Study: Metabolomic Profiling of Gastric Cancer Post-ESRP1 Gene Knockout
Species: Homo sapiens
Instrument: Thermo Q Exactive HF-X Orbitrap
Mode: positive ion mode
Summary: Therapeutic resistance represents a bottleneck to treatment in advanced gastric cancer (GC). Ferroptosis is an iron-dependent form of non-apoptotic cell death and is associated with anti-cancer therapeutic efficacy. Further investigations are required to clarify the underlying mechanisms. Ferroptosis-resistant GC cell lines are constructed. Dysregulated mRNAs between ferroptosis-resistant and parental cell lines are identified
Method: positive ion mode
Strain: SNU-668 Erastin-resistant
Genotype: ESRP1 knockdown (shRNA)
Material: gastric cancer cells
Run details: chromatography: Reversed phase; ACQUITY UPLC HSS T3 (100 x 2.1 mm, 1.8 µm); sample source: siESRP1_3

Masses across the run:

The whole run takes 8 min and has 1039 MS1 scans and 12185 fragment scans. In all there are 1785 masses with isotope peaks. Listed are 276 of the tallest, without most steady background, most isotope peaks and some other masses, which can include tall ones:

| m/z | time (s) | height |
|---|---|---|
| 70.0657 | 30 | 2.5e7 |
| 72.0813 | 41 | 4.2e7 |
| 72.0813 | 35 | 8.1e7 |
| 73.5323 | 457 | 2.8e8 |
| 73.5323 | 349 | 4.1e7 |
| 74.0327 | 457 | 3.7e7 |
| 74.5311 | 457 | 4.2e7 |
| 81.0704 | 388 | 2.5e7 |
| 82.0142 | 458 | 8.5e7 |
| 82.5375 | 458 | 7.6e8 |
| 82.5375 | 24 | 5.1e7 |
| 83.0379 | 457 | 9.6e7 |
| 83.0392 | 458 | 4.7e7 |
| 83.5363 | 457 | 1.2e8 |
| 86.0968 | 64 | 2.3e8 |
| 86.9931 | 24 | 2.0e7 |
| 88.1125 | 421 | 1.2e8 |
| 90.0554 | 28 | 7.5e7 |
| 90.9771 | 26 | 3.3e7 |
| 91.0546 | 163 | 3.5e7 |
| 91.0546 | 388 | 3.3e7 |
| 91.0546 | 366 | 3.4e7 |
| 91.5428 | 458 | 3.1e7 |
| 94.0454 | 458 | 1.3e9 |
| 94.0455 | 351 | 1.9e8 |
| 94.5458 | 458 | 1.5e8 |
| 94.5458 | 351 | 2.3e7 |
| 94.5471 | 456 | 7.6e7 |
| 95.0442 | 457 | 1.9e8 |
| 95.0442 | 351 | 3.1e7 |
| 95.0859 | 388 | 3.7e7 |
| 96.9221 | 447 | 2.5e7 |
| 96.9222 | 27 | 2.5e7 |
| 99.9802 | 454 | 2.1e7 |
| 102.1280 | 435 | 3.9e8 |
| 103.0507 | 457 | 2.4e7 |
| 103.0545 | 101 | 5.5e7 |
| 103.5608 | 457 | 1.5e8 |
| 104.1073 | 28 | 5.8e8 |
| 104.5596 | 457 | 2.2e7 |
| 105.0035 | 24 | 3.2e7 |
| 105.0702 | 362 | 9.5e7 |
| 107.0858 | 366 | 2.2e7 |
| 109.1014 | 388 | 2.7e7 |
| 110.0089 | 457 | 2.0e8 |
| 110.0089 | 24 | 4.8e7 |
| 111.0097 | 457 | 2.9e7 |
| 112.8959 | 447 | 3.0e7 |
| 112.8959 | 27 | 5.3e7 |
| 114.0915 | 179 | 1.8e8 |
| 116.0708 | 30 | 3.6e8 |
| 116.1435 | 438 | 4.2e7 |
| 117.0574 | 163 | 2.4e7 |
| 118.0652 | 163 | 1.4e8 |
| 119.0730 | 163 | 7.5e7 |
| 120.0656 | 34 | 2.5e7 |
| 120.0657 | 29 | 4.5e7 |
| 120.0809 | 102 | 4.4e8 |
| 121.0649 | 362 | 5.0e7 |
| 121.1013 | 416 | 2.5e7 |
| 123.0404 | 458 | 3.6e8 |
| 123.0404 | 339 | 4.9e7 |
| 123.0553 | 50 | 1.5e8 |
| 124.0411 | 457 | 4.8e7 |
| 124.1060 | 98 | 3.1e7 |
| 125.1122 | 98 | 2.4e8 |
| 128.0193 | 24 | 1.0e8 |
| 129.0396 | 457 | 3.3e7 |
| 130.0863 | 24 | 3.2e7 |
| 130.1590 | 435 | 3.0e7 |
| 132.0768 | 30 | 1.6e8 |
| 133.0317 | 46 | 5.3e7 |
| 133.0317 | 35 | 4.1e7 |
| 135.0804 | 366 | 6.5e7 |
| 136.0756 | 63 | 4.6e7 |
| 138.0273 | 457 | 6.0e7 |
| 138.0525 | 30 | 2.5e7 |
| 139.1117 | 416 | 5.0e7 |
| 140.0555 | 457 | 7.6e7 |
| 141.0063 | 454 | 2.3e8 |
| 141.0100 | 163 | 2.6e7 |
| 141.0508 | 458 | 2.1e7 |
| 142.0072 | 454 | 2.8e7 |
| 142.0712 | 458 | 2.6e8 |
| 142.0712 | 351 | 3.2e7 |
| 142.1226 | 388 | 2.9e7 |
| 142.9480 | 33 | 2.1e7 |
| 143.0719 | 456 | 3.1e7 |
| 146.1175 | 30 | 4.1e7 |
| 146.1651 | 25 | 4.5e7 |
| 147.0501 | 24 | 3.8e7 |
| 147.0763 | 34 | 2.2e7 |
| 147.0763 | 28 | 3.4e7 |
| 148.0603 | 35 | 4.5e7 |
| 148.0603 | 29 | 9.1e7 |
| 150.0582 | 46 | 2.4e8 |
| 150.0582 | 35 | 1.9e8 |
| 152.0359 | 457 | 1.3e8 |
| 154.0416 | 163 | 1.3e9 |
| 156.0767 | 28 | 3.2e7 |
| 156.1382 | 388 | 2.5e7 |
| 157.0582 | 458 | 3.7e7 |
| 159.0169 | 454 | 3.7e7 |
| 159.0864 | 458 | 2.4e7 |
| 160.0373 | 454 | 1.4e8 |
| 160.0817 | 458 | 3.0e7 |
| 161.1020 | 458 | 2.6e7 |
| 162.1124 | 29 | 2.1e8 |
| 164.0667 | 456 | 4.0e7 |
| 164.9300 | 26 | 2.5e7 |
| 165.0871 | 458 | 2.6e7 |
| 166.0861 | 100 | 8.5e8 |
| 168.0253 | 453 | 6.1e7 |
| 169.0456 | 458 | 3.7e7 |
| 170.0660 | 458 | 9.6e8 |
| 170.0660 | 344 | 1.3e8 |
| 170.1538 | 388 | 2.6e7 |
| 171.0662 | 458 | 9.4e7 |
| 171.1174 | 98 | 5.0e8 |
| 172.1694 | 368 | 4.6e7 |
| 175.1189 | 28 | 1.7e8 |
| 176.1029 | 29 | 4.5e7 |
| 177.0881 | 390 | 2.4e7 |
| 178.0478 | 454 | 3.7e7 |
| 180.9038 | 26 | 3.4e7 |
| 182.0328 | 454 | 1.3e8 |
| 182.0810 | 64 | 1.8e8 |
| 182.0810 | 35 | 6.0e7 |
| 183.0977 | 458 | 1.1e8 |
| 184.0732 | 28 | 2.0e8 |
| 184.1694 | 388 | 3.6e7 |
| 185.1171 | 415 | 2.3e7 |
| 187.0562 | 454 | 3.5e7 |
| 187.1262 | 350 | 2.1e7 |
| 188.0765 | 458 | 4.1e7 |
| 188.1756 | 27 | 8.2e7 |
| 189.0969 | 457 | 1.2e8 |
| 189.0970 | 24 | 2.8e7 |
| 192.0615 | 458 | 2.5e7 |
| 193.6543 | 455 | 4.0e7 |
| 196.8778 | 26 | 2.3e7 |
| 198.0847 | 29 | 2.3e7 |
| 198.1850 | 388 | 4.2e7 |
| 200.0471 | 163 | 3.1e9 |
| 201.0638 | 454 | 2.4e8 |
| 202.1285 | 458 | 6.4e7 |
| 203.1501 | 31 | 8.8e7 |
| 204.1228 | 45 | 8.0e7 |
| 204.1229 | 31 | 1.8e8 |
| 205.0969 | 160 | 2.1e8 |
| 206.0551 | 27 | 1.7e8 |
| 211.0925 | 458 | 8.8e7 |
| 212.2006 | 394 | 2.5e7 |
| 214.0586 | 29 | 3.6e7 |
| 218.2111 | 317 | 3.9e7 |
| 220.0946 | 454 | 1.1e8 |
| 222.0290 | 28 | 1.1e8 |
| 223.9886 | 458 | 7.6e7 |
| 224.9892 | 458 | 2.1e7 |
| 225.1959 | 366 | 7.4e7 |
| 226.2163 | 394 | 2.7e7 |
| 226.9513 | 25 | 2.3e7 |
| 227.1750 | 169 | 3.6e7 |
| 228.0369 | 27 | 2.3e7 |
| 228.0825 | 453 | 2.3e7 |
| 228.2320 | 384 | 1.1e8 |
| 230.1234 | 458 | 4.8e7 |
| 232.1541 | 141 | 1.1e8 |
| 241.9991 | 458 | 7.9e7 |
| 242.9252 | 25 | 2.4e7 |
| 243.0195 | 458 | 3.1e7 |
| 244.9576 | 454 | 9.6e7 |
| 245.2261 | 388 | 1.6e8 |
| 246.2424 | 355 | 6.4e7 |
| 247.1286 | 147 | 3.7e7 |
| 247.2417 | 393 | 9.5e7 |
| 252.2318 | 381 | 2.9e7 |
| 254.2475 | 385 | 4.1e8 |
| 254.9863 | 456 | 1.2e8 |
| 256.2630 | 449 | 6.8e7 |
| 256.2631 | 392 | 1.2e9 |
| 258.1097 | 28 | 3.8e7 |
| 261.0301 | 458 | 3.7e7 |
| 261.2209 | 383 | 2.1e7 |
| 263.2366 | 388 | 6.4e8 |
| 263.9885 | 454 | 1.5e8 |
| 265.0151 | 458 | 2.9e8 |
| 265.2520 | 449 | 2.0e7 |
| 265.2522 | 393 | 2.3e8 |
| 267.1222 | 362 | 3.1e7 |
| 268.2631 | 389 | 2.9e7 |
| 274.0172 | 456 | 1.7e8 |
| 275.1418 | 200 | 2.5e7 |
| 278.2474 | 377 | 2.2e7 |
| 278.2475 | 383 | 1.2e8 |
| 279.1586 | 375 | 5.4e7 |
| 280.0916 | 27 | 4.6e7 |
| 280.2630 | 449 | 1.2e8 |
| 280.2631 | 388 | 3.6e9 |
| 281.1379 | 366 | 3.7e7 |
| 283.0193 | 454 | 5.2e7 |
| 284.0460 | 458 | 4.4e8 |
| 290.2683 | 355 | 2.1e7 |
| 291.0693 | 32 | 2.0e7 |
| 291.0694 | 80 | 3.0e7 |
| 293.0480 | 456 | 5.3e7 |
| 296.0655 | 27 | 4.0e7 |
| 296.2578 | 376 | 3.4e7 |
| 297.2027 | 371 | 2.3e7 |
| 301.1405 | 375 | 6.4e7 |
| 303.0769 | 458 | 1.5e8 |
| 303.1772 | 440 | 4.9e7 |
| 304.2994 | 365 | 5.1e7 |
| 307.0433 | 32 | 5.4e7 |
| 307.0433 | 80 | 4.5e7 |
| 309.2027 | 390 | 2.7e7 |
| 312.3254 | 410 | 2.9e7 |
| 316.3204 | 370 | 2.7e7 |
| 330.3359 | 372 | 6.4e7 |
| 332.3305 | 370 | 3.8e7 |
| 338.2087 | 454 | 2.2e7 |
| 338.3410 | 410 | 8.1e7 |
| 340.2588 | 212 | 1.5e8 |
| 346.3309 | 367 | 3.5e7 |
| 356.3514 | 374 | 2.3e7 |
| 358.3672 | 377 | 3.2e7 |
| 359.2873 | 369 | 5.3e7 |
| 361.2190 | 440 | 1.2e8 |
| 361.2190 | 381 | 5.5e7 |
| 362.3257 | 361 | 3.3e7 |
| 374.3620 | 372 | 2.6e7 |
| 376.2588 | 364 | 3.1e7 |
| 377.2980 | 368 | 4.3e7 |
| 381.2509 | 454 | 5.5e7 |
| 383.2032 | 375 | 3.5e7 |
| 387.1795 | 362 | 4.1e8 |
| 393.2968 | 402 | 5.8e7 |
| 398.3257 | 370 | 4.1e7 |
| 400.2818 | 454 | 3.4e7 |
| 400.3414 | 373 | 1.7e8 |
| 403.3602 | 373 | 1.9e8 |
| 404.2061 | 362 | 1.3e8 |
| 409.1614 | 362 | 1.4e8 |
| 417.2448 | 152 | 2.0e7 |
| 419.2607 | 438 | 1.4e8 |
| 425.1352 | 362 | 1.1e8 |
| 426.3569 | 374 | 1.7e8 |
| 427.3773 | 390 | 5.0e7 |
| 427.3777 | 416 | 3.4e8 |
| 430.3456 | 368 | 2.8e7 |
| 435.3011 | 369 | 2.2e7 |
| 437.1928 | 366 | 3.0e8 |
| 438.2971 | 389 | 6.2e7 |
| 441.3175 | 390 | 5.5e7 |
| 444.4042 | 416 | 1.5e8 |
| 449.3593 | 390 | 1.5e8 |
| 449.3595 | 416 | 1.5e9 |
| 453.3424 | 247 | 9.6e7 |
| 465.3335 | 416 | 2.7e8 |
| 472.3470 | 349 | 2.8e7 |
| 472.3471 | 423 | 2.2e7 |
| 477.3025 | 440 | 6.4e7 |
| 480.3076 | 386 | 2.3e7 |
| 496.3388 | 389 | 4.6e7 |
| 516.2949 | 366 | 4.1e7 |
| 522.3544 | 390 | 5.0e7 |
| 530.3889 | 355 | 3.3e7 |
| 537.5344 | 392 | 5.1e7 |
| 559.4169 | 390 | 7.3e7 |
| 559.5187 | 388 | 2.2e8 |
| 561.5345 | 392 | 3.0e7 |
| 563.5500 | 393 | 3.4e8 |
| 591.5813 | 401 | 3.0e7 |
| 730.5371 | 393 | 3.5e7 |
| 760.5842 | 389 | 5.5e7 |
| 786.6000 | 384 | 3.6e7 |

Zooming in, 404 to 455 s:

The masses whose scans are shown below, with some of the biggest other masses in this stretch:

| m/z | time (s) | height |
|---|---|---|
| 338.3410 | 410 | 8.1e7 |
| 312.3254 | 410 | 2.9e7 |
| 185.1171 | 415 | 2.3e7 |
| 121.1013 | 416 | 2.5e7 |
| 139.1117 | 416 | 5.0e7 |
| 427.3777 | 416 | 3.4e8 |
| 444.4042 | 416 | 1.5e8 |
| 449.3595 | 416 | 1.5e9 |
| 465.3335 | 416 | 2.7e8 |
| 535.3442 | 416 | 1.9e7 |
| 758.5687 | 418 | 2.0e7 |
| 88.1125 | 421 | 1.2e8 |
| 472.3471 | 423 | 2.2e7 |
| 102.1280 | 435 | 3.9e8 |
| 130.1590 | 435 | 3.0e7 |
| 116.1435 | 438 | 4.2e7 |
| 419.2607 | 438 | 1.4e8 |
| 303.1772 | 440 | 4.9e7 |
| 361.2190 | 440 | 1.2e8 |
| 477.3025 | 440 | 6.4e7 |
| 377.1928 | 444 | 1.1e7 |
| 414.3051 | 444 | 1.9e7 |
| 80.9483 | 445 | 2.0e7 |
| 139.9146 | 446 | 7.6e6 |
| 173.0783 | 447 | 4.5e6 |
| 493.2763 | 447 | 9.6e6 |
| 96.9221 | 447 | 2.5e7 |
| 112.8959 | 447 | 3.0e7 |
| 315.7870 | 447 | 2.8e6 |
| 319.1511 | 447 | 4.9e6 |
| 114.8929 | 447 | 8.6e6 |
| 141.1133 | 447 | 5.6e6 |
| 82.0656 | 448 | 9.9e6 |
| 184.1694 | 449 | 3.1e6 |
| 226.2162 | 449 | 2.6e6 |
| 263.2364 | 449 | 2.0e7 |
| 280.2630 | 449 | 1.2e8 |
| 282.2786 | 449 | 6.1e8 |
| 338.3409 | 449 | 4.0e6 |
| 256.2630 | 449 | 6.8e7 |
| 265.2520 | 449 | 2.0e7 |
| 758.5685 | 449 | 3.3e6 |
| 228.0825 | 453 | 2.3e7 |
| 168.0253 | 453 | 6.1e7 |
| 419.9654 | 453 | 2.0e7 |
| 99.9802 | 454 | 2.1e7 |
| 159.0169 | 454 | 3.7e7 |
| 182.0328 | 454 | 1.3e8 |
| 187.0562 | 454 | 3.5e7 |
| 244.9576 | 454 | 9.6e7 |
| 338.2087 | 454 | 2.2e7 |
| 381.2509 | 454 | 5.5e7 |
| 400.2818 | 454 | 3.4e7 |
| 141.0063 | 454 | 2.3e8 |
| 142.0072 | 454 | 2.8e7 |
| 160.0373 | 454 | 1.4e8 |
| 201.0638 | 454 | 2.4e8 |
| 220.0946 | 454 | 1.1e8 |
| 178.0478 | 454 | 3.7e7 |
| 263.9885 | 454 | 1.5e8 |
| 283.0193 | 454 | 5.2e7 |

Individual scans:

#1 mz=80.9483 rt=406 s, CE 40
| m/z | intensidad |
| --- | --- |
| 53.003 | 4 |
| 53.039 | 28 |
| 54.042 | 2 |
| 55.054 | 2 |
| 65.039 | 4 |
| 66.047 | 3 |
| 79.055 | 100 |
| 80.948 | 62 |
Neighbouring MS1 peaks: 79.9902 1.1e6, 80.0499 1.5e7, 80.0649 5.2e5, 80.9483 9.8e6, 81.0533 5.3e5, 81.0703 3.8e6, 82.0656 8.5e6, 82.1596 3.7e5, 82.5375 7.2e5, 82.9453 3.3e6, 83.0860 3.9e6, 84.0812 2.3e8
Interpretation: No confident match or formula.

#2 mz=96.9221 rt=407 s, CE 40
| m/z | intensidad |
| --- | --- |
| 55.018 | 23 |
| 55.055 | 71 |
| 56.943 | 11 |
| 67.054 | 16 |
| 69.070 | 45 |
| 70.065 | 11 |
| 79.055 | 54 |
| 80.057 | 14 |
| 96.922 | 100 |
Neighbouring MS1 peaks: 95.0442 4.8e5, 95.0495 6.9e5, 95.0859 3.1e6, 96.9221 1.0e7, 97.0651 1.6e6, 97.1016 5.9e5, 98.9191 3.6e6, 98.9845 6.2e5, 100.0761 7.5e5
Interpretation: No confident match or formula.

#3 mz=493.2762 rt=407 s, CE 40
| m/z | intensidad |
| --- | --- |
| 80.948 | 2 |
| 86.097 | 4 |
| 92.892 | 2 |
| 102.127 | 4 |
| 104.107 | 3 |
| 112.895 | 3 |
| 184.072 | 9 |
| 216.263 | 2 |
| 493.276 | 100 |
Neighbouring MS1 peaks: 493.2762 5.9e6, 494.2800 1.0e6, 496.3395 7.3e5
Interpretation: Small ions: 104.107 C5H14NO+, 86.097 C5H12N+. Possible markers: 104.107 (choline).

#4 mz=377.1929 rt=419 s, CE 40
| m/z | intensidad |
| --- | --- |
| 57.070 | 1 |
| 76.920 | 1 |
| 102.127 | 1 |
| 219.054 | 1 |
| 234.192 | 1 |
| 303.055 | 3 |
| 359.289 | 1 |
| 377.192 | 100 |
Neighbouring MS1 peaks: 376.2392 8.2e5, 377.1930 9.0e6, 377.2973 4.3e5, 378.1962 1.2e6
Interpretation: The ion is C16H34KO7+. This ion alone may not settle the call.

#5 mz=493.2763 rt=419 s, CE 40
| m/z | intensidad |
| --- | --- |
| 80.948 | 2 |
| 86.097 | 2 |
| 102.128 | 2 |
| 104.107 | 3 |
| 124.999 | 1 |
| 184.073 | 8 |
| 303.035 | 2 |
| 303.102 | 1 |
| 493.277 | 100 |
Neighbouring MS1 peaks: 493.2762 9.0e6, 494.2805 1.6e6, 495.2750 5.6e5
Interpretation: Small ions: 104.107 C5H14NO+, 102.128 C6H16N+, 86.097 C5H12N+. Possible markers: 104.107 (choline).

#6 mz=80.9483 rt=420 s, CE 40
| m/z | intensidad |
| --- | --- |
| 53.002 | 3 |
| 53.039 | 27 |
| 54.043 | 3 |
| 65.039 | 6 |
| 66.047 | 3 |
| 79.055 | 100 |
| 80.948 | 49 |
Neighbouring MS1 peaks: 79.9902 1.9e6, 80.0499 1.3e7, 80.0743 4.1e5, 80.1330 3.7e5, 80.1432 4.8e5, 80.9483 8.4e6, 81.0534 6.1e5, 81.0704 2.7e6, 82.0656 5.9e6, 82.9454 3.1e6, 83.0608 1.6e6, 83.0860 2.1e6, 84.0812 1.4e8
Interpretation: No annotation.

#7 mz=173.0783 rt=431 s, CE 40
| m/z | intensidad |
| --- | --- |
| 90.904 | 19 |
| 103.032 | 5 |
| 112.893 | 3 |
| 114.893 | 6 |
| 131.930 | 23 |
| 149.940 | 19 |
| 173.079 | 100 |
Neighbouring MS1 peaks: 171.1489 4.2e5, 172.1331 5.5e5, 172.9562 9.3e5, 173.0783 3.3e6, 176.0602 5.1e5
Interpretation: Reads as inorganic or metal-containing ion.

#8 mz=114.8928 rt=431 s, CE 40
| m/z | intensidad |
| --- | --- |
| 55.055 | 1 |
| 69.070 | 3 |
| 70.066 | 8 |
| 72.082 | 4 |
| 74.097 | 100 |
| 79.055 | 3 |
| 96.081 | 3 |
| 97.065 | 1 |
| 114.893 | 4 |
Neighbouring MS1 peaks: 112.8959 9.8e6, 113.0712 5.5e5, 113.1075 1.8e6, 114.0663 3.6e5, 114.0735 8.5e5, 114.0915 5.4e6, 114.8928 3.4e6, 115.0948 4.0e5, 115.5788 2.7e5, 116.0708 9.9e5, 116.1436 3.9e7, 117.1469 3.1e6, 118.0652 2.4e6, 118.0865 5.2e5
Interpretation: Unassigned.

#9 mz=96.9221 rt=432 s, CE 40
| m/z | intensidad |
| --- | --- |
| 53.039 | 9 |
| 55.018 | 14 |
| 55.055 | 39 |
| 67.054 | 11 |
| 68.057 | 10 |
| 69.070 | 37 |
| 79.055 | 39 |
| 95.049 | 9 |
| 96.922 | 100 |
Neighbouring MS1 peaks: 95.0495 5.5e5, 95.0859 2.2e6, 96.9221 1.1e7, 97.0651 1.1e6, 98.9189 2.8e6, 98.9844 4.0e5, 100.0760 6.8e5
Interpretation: No confident match or formula.

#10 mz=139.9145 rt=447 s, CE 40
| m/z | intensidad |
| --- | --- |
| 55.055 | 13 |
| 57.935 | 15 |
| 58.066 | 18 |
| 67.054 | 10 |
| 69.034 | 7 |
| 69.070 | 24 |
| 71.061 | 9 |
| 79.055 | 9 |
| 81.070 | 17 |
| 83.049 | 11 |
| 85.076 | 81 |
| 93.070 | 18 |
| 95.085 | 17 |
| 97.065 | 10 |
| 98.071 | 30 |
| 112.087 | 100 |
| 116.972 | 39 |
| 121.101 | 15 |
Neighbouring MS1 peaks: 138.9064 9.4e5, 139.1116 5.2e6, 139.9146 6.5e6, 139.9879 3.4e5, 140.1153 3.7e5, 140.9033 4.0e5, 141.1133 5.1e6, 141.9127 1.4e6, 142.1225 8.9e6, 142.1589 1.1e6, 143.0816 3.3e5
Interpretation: Unassigned.

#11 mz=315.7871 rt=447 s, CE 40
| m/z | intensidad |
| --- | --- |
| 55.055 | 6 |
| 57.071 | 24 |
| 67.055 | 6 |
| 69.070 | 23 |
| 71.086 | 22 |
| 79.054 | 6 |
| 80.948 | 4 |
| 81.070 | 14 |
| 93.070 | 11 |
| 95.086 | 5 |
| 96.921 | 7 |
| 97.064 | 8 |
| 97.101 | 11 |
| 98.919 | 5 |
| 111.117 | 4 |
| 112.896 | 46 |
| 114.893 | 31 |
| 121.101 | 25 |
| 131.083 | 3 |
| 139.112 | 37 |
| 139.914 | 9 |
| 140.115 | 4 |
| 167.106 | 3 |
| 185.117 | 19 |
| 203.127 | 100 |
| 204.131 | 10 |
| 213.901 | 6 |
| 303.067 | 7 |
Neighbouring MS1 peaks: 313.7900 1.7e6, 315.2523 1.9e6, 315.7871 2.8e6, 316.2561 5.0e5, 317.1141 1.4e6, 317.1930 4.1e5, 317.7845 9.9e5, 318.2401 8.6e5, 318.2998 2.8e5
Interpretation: Small ions: 97.101 C7H13+, 95.086 C7H11+, 93.070 C7H9+, 81.070 C6H9+, 79.054 C6H7+, 71.086 C5H11+, 69.070 C5H9+, 67.055 C5H7+, 57.071 C4H9+, 55.055 C4H7+.

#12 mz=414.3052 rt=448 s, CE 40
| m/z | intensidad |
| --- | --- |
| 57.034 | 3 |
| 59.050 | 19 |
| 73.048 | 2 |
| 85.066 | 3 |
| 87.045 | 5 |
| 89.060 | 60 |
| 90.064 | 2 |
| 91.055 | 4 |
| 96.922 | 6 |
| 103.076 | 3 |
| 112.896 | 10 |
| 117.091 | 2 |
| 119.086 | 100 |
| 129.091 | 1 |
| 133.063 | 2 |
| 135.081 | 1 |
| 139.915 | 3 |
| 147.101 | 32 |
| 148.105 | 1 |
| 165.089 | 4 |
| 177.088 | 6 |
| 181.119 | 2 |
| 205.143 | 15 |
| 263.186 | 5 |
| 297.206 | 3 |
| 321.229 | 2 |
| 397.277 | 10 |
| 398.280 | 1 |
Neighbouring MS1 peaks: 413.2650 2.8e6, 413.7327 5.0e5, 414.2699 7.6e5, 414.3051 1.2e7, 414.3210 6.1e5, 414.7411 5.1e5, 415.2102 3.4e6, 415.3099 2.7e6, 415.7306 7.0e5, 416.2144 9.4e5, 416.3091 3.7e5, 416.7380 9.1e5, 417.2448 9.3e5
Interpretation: Ion C19H44NO8+, likely [M+NH4]+ of C19H40O8; structure open.
Annotated peaks:
- 205.143 C10H21O4+
- 147.101 C7H15O3+
- 119.086 C9H11+
- 91.055 C7H7+
- 89.060 C4H9O2+
- 87.045 C4H7O2+
- 59.050 C3H7O+

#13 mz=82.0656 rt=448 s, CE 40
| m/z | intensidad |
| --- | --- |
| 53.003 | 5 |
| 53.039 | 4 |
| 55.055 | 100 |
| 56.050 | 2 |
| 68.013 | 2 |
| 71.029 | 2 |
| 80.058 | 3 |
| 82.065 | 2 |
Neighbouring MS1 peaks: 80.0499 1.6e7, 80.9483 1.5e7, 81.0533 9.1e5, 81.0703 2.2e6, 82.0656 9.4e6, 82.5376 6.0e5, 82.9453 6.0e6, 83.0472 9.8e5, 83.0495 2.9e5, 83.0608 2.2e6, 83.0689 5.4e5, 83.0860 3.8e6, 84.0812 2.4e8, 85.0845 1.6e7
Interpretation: Ion formula probably C5H8N+.
Annotated peaks:
- 55.055 C4H7+ (HCN lost)
- 53.039 C4H5+ (CH3N lost)

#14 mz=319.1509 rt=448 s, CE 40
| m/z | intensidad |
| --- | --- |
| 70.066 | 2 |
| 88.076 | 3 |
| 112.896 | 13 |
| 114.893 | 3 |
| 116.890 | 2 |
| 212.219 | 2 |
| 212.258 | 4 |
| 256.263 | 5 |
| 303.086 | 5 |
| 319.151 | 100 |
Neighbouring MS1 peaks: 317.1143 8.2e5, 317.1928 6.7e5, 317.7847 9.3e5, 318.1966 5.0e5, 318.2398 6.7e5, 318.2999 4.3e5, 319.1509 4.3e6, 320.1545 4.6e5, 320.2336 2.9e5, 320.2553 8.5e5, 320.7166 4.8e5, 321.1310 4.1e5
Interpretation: Small ions: 88.076 C4H10NO+, 70.066 C4H8N+.

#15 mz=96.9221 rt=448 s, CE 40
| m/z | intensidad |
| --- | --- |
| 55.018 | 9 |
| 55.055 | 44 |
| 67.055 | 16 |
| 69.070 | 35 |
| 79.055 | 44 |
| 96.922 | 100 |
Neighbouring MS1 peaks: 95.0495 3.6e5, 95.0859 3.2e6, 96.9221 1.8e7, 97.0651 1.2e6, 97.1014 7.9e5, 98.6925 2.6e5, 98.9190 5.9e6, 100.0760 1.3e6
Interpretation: No confident match or formula.

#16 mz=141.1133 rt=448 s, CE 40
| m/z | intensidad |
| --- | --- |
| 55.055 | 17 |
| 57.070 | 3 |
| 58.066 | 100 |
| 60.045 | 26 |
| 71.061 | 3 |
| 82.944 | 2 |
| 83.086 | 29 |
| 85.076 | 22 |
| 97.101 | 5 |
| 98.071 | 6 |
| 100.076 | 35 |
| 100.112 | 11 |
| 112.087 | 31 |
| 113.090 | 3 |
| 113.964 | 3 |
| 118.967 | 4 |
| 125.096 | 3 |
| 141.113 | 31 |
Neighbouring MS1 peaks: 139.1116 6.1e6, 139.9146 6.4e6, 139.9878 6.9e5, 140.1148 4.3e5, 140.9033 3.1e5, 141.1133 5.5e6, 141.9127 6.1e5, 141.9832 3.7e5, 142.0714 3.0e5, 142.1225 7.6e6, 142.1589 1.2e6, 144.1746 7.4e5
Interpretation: [M+H]+ of C6H12N4, probably Methenamine, C1N2CN3CN1CN(C2)C3.
Structure candidates for C6H12N4 [M+H]+, most likely first:
- 0.86 Methenamine, C1N2CN3CN1CN(C2)C3
- 0.14 not listed
Annotated peaks:
- 141.113 precursor
- 112.087 C5H10N3+ (CH3N lost)
- 98.071 C4H8N3+ (C2H5N lost)
- 85.076 C4H9N2+ (C2H4N2 lost)
- 58.066 C3H8N+ (C3H5N3 lost)
- 55.055 C4H7+ (C2H6N4 lost)

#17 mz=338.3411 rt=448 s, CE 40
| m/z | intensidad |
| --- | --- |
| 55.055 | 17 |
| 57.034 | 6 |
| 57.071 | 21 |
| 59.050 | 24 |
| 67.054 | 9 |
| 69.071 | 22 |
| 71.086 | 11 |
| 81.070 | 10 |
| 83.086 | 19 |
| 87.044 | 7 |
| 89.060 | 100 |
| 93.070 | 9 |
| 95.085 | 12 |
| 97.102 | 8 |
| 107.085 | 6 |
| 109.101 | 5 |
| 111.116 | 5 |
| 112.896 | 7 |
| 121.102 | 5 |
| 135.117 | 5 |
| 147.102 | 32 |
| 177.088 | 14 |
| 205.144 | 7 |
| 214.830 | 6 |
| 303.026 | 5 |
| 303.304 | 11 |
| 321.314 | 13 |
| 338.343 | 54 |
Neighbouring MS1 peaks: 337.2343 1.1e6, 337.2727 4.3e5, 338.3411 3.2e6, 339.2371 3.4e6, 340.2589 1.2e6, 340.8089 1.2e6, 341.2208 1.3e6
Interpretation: The ion is C22H44NO+.

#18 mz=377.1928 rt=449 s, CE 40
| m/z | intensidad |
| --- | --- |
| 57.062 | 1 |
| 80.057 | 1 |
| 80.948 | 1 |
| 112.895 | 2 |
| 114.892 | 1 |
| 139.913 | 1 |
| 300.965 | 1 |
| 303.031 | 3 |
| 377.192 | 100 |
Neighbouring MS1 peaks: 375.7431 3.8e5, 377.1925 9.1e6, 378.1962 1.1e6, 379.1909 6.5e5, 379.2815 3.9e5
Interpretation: The ion is C16H34KO7+. This ion alone may not settle the call.

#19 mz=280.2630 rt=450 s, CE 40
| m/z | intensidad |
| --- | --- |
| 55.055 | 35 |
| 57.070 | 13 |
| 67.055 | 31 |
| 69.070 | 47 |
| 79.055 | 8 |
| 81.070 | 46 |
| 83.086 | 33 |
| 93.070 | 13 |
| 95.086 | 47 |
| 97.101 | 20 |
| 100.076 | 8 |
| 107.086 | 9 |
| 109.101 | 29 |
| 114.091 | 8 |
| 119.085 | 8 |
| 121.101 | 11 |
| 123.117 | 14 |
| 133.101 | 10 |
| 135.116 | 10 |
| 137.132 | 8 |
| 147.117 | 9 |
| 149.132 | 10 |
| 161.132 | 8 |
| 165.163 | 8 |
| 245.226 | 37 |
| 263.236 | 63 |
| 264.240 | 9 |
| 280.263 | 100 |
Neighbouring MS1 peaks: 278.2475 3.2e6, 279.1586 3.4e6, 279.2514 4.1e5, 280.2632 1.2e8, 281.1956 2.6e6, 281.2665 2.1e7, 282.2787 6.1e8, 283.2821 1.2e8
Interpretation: The ion is C18H34NO+.
Annotated peaks:
- 280.263 precursor
- 245.226 C18H29+ (H2O + NH3 lost)
- 165.163 C12H21+
- 149.132 C11H17+
- 147.117 C11H15+
- 137.132 C10H17+
- 135.116 C10H15+
- 133.101 C10H13+
- 123.117 C9H15+
- 121.101 C9H13+
- 119.085 C9H11+
- 114.091 C6H12NO+
- 109.101 C8H13+
- 107.086 C8H11+
- 100.076 C5H10NO+
- 97.101 C7H13+
- 95.086 C7H11+
- 93.070 C7H9+
- 83.086 C6H11+
- 81.070 C6H9+
- 79.055 C6H7+
- 69.070 C5H9+
- 67.055 C5H7+
- 57.070 C4H9+
- 55.055 C4H7+

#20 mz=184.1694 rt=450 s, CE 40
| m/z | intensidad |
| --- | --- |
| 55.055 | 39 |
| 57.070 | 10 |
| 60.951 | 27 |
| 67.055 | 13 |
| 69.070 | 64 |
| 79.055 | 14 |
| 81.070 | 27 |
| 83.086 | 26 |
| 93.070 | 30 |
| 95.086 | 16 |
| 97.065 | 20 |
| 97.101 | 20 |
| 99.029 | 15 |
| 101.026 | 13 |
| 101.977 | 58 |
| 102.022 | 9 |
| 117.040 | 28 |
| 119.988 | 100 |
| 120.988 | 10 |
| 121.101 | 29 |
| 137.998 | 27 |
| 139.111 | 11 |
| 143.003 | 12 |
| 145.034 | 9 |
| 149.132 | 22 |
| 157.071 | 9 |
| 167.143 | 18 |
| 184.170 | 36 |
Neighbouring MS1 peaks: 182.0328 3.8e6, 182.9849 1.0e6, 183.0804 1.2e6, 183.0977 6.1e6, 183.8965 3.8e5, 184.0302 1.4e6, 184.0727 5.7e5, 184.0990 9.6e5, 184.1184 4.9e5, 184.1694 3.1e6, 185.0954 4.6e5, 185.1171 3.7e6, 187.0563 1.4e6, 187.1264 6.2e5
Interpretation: Ion formula probably C11H22NO+. The spectrum may be mixed.
Annotated peaks:
- 184.170 precursor
- 167.143 C11H19O+ (NH3 lost)
- 149.132 C11H17+ (H2O + NH3 lost)
- 121.101 C9H13+
- 97.101 C7H13+ (C4H9NO lost)
- 97.065 C6H9O+ (C5H13N lost)
- 95.086 C7H11+ (C4H11NO lost)
- 93.070 C7H9+
- 83.086 C6H11+
- 81.070 C6H9+
- 79.055 C6H7+
- 69.070 C5H9+
- 67.055 C5H7+
- 57.070 C4H9+
- 55.055 C4H7+

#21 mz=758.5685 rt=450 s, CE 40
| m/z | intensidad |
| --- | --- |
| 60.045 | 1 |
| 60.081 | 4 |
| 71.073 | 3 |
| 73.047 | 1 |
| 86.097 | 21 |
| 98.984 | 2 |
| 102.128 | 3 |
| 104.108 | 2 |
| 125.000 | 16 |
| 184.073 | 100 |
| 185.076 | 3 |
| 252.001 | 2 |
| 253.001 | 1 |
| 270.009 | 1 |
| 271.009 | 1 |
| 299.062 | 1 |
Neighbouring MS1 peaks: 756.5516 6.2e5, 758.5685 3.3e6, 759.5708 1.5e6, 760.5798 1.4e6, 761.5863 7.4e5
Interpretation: Level 3: PC 34:2 | C42H80NO8P | [M+H]+.
Annotated peaks:
- 184.073 C5H15NO4P+
- 125.000 C2H6O4P+
- 86.097 C5H12N+
- 60.081 C3H10N+

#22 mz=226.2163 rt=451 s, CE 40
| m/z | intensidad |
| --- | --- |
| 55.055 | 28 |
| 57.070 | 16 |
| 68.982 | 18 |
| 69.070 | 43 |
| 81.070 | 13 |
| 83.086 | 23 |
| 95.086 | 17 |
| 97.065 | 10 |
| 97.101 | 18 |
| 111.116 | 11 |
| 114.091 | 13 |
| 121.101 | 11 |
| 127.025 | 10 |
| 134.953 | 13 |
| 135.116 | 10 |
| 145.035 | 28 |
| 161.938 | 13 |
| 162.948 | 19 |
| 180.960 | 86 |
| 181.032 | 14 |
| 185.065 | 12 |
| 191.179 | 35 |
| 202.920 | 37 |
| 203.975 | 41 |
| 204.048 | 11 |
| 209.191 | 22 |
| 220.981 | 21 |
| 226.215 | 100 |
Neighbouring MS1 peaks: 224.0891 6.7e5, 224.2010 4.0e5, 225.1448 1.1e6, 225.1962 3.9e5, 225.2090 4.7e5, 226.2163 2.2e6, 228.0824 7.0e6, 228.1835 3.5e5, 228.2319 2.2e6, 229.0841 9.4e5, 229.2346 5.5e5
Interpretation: Ion C14H28NO+, likely [M+H]+ of C14H27NO; structure open.

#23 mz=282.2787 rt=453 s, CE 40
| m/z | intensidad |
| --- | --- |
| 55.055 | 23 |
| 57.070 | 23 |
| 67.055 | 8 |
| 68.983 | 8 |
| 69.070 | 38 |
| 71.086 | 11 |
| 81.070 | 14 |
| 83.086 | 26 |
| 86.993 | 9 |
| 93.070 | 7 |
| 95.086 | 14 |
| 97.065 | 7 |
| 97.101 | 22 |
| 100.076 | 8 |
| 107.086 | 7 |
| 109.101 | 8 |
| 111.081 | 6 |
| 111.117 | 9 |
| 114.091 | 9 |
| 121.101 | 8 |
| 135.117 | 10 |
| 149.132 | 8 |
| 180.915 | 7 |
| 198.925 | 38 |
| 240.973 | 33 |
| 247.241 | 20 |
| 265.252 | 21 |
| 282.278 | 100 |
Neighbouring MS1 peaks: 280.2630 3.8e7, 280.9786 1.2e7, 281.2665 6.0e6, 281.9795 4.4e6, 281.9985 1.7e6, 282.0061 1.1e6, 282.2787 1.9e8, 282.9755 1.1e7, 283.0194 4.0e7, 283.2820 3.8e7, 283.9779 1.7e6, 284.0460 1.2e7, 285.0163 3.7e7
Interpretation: The ion is C18H36NO+.
Annotated peaks:
- 282.278 precursor
- 149.132 C11H17+
- 135.117 C10H15+
- 121.101 C9H13+
- 114.091 C6H12NO+
- 111.117 C8H15+
- 111.081 C7H11O+
- 109.101 C8H13+
- 107.086 C8H11+
- 100.076 C5H10NO+
- 97.101 C7H13+
- 97.065 C6H9O+
- 95.086 C7H11+
- 93.070 C7H9+
- 83.086 C6H11+
- 81.070 C6H9+
- 71.086 C5H11+
- 69.070 C5H9+
- 67.055 C5H7+
- 57.070 C4H9+
- 55.055 C4H7+

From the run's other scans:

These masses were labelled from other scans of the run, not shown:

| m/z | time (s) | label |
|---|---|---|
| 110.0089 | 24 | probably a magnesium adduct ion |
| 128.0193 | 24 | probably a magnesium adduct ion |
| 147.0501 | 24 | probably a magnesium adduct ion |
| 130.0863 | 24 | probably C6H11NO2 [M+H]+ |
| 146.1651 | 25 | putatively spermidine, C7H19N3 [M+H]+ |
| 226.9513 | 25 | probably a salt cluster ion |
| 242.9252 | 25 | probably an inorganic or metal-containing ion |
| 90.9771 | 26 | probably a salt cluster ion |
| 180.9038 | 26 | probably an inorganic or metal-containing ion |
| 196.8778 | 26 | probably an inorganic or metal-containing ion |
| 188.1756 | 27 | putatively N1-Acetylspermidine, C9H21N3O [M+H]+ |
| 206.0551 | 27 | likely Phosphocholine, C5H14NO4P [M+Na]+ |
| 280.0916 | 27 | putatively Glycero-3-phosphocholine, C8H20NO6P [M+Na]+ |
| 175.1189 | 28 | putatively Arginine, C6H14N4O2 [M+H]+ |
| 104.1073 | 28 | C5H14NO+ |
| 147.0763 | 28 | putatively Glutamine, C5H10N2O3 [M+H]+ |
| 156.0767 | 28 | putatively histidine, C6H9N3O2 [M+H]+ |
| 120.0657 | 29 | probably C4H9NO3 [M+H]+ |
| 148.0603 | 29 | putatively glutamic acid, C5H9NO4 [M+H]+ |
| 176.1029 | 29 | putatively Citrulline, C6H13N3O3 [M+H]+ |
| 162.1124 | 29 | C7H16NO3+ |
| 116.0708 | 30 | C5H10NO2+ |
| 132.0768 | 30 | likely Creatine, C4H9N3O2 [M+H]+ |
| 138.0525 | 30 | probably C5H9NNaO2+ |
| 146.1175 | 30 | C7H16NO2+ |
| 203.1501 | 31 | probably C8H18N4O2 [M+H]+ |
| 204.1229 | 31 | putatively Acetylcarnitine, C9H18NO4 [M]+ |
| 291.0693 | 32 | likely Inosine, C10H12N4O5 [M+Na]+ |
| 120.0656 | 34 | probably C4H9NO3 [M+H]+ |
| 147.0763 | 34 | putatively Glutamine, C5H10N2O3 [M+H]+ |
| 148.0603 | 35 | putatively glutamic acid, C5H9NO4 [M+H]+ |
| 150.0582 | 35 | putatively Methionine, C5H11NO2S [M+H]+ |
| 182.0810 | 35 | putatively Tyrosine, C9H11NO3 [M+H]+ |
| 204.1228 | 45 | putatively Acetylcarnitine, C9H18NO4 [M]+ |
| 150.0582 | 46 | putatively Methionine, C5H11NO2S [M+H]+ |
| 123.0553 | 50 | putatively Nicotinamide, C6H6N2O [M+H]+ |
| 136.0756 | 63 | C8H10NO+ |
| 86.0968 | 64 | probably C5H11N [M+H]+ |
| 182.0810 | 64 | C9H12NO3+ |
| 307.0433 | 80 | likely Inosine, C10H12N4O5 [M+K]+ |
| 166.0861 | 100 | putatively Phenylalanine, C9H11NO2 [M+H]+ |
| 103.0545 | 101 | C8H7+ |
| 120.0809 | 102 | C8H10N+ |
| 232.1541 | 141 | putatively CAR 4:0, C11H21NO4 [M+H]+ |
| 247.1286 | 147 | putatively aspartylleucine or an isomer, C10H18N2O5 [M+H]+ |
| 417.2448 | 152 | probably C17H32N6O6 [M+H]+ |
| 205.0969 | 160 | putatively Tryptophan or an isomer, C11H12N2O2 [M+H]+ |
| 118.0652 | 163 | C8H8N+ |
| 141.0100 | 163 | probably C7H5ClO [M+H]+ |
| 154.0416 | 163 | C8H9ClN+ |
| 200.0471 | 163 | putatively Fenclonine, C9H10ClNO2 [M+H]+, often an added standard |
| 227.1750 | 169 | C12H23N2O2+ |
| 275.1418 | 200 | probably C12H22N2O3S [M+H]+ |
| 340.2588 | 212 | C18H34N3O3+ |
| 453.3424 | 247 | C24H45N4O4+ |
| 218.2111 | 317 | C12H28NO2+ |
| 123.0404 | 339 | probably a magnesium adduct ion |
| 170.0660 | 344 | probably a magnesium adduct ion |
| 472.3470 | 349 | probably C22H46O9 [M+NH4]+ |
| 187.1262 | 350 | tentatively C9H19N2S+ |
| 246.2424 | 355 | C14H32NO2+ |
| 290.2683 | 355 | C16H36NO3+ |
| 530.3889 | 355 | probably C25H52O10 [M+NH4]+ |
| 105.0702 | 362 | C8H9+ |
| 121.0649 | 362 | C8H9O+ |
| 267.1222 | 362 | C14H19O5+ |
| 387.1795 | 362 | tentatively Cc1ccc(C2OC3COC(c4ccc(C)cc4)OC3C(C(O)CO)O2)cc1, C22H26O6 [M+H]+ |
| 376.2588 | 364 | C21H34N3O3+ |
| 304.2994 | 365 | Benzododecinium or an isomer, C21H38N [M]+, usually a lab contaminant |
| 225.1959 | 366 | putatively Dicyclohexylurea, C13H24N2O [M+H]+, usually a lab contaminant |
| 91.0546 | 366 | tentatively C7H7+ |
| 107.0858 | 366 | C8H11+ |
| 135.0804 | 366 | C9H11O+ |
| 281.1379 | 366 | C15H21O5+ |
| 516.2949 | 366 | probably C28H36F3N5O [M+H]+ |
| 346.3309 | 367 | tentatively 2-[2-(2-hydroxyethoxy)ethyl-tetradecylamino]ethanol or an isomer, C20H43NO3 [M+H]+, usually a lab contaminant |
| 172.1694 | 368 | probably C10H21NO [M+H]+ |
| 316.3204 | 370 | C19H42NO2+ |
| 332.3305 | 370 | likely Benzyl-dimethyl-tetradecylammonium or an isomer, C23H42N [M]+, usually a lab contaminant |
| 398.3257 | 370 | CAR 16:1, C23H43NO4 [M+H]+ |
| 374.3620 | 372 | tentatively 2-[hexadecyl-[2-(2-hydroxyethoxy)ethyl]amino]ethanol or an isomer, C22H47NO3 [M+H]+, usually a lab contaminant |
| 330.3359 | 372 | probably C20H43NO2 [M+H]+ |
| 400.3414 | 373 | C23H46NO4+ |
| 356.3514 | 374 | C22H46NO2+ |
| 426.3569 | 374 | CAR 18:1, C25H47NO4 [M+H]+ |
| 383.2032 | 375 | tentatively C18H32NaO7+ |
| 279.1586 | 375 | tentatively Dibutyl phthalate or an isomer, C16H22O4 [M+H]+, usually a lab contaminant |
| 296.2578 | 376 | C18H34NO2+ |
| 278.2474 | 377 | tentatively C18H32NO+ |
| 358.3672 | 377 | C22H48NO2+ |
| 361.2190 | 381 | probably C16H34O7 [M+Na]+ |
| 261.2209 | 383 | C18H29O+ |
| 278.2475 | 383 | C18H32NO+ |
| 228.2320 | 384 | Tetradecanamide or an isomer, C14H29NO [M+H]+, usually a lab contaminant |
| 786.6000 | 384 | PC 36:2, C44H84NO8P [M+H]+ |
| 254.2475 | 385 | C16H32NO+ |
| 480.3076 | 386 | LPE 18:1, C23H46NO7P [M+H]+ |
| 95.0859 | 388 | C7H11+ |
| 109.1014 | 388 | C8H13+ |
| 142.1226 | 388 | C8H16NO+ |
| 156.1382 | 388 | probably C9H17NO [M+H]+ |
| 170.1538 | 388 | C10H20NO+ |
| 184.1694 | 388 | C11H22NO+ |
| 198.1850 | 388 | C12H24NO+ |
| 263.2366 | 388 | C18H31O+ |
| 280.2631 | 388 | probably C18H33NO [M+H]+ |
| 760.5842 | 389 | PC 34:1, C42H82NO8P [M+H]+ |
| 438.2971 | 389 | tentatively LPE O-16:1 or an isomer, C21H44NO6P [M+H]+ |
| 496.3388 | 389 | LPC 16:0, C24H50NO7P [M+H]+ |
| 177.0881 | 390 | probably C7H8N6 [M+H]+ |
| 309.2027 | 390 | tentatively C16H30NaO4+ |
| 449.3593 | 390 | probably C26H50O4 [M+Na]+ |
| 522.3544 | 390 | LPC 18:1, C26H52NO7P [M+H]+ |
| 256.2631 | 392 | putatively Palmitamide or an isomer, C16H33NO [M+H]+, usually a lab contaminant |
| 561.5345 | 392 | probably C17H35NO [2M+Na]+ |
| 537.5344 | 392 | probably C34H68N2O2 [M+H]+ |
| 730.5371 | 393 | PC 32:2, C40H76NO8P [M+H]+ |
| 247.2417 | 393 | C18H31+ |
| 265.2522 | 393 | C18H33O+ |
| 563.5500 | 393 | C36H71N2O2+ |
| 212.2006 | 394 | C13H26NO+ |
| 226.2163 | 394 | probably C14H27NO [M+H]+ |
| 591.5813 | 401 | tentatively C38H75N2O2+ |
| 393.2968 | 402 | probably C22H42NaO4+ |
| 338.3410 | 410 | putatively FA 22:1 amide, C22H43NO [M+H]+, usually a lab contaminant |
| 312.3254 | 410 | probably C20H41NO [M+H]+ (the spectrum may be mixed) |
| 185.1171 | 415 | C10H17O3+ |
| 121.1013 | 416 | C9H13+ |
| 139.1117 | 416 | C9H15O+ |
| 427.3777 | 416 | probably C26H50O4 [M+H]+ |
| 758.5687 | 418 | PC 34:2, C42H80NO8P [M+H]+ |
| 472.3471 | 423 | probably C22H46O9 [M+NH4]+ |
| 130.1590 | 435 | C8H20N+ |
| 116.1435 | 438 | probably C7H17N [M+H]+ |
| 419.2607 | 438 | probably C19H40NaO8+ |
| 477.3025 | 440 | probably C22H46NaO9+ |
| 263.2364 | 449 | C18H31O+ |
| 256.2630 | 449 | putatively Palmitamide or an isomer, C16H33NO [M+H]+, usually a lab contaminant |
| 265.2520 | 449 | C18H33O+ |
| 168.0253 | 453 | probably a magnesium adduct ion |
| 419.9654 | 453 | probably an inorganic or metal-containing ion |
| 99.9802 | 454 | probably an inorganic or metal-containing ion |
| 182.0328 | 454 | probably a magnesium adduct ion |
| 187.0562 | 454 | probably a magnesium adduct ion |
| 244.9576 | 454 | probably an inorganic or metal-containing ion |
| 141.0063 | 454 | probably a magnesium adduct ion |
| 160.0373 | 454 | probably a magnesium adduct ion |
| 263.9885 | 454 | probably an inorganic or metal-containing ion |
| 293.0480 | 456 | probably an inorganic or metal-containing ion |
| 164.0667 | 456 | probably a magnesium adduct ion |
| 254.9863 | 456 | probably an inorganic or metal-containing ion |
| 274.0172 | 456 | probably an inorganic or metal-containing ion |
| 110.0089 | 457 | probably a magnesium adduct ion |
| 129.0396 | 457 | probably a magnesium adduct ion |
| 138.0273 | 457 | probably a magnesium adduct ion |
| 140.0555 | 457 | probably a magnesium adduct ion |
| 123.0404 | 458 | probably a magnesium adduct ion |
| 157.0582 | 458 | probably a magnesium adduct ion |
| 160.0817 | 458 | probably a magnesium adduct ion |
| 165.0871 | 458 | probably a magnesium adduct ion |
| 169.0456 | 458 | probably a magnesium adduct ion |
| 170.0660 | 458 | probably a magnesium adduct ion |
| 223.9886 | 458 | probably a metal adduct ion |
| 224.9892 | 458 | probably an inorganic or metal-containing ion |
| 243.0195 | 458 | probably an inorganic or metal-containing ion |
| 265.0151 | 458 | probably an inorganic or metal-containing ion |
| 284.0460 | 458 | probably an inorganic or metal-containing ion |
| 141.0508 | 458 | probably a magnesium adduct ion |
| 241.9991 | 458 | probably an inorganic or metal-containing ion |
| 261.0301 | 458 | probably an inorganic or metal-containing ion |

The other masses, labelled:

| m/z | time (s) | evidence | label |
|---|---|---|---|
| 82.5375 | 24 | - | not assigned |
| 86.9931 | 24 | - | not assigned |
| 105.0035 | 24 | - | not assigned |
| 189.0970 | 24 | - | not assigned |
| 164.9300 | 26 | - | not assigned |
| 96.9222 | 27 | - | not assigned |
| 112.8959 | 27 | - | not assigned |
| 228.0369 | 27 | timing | probably [M+2Na-H]+ of the molecule that gives 206.0551 (likely Phosphocholine) |
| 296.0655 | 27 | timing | probably [M+K]+ of the molecule that gives 280.0916 (putatively Glycero-3-phosphocholine) |
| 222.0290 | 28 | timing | probably [M+K]+ of the molecule that gives 206.0551 (likely Phosphocholine) |
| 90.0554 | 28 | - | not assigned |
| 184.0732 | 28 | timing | probably [M+H]+ of the molecule that gives 206.0551 (likely Phosphocholine) |
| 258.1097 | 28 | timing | probably [M+H]+ of the molecule that gives 280.0916 (putatively Glycero-3-phosphocholine) |
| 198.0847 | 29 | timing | probably [M+Na]+ of the molecule that gives 176.1029 (putatively Citrulline) |
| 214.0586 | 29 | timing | probably [M+K]+ of the molecule that gives 176.1029 (putatively Citrulline) |
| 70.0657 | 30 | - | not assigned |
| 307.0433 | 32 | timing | probably [M+K]+ of the molecule that gives 291.0693 (likely Inosine) |
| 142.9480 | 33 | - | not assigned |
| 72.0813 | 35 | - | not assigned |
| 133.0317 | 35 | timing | probably [M+H-NH3]+ of the molecule that gives 150.0582 (putatively Methionine) |
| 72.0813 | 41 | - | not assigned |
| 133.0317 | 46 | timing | probably [M+H-NH3]+ of the molecule that gives 150.0582 (putatively Methionine) |
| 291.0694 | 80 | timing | probably [M+Na]+ of the molecule that gives 307.0433 (likely Inosine) |
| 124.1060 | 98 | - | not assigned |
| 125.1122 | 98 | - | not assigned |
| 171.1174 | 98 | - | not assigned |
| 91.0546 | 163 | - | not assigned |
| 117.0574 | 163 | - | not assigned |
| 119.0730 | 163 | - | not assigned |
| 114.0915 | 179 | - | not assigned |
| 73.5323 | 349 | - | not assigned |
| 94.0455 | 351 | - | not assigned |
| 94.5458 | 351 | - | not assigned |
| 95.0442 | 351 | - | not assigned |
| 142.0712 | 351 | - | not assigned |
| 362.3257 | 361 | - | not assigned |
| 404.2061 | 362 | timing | probably [M+NH4]+ of the molecule that gives 387.1795 (C22H26O6) |
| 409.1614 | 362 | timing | probably [M+Na]+ of the molecule that gives 387.1795 (C22H26O6) |
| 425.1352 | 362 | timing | probably [M+K]+ of the molecule that gives 387.1795 (C22H26O6) |
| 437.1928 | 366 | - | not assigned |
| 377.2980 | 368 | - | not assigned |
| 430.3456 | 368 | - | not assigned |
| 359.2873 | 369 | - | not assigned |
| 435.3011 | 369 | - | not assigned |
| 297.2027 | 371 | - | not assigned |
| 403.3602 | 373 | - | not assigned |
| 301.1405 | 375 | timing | probably [M+Na]+ of the molecule that gives 279.1586 (tentatively Dibutyl phthalate or an isomer), usually a lab contaminant |
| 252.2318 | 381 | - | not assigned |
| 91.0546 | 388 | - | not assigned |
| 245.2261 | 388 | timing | probably [M+H-H2O]+ of the molecule that gives 263.2366 (C18H30O) |
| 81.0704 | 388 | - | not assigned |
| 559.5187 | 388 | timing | probably [2M+H]+ of the molecule that gives 280.2631 (C18H33NO) |
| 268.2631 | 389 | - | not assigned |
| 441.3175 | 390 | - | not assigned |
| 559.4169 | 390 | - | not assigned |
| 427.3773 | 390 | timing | probably [M+H]+ of the molecule that gives 449.3593 (C26H50O4) |
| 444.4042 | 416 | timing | probably [M+NH4]+ of the molecule that gives 427.3777 (C26H50O4) |
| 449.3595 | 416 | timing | probably [M+Na]+ of the molecule that gives 427.3777 (C26H50O4) |
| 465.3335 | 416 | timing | probably [M+K]+ of the molecule that gives 427.3777 (C26H50O4) |
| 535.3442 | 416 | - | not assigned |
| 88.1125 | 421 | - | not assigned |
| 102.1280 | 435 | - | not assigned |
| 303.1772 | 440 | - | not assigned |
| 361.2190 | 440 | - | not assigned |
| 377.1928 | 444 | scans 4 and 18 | probably C16H34KO7+ |
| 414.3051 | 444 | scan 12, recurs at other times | probably C19H40O8 [M+NH4]+ (perhaps background, or a peak's tail) |
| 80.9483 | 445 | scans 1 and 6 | not assigned |
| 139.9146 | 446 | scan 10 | not assigned |
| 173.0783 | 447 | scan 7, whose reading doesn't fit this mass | not assigned |
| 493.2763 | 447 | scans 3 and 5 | not assigned |
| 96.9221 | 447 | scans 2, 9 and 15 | not assigned |
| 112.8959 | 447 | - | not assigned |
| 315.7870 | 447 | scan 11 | not assigned |
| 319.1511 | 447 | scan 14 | not assigned |
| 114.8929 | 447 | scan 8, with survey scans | probably an isotope peak of 112.8959 |
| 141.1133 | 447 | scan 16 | likely Methenamine, C6H12N4 [M+H]+, usually a lab contaminant |
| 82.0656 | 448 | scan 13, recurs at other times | tentatively C5H8N+ (perhaps background, or a peak's tail) |
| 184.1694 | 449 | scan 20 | tentatively C11H22NO+ (the spectrum may be mixed) |
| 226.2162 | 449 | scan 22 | probably C14H27NO [M+H]+ |
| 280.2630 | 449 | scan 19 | C18H34NO+ |
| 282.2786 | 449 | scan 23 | C18H36NO+ |
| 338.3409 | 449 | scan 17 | probably C22H44NO+ |
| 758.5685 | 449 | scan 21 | PC 34:2, C42H80NO8P [M+H]+ |
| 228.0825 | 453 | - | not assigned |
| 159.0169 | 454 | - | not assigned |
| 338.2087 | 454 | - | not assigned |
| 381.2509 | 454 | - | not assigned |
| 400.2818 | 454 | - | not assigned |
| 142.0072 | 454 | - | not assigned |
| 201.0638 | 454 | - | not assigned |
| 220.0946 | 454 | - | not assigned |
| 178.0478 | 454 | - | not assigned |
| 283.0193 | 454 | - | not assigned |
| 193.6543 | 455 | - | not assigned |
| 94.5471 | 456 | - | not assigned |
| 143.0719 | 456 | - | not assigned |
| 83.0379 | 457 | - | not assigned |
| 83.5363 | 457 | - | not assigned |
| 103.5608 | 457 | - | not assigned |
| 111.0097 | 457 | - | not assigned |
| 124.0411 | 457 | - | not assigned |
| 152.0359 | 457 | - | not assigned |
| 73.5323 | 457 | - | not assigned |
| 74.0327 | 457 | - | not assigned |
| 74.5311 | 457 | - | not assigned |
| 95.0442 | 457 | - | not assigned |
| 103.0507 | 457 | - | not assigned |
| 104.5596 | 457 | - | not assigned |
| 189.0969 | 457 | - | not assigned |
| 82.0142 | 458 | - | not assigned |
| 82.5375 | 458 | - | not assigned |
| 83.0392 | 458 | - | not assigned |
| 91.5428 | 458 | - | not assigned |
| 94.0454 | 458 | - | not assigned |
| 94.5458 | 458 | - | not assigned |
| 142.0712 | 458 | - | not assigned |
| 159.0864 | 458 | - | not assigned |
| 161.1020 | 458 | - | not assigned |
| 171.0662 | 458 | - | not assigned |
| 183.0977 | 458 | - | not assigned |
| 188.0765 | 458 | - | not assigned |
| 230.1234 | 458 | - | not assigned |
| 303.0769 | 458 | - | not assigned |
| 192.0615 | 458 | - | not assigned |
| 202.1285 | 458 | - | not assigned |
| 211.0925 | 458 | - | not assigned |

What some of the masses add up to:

- At 27 s, 4 masses probably come from one molecule, likely Phosphocholine (C5H14NO4P): 206.0551 [M+Na]+, 184.0732 [M+H]+, 222.0290 [M+K]+ and 228.0369 [M+2Na-H]+.
- At 27 s, 3 masses probably come from one molecule, putatively Glycero-3-phosphocholine (C8H20NO6P): 280.0916 [M+Na]+, 258.1097 [M+H]+ and 296.0655 [M+K]+.
- At 29 s, 3 masses probably come from one molecule, putatively Citrulline (C6H13N3O3): 176.1029 [M+H]+, 198.0847 [M+Na]+ and 214.0586 [M+K]+.
- At 32 s, 2 masses probably come from one molecule, likely Inosine (C10H12N4O5): 291.0693 [M+Na]+ and 307.0433 [M+K]+.
- At 35 s, 2 masses probably come from one molecule, putatively Methionine (C5H11NO2S): 150.0582 [M+H]+ and 133.0317 [M+H-NH3]+.
- At 46 s, 2 masses probably come from one molecule, putatively Methionine (C5H11NO2S): 150.0582 [M+H]+ and 133.0317 [M+H-NH3]+.
- At 80 s, 2 masses probably come from one molecule, likely Inosine (C10H12N4O5): 307.0433 [M+K]+ and 291.0694 [M+Na]+.
- At 362 s, 4 masses probably come from one molecule, tentatively Cc1ccc(C2OC3COC(c4ccc(C)cc4)OC3C(C(O)CO)O2)cc1 (C22H26O6): 387.1795 [M+H]+, 409.1614 [M+Na]+, 404.2061 [M+NH4]+ and 425.1352 [M+K]+.
- At 375 s, 2 masses probably come from one molecule, tentatively Dibutyl phthalate or an isomer (C16H22O4), usually a lab contaminant: 279.1586 [M+H]+ and 301.1405 [M+Na]+.
- At 388 s, 2 masses probably come from one molecule, C18H33NO: 280.2631 [M+H]+ and 559.5187 [2M+H]+.
- At 388 s, 2 masses probably come from one molecule, C18H30O: 263.2366 [M+H]+ and 245.2261 [M+H-H2O]+.
- At 390 s, 2 masses probably come from one molecule, C26H50O4: 449.3593 [M+Na]+ and 427.3773 [M+H]+.
- At 416 s, 4 masses probably come from one molecule, C26H50O4: 427.3777 [M+H]+, 449.3595 [M+Na]+, 444.4042 [M+NH4]+ and 465.3335 [M+K]+.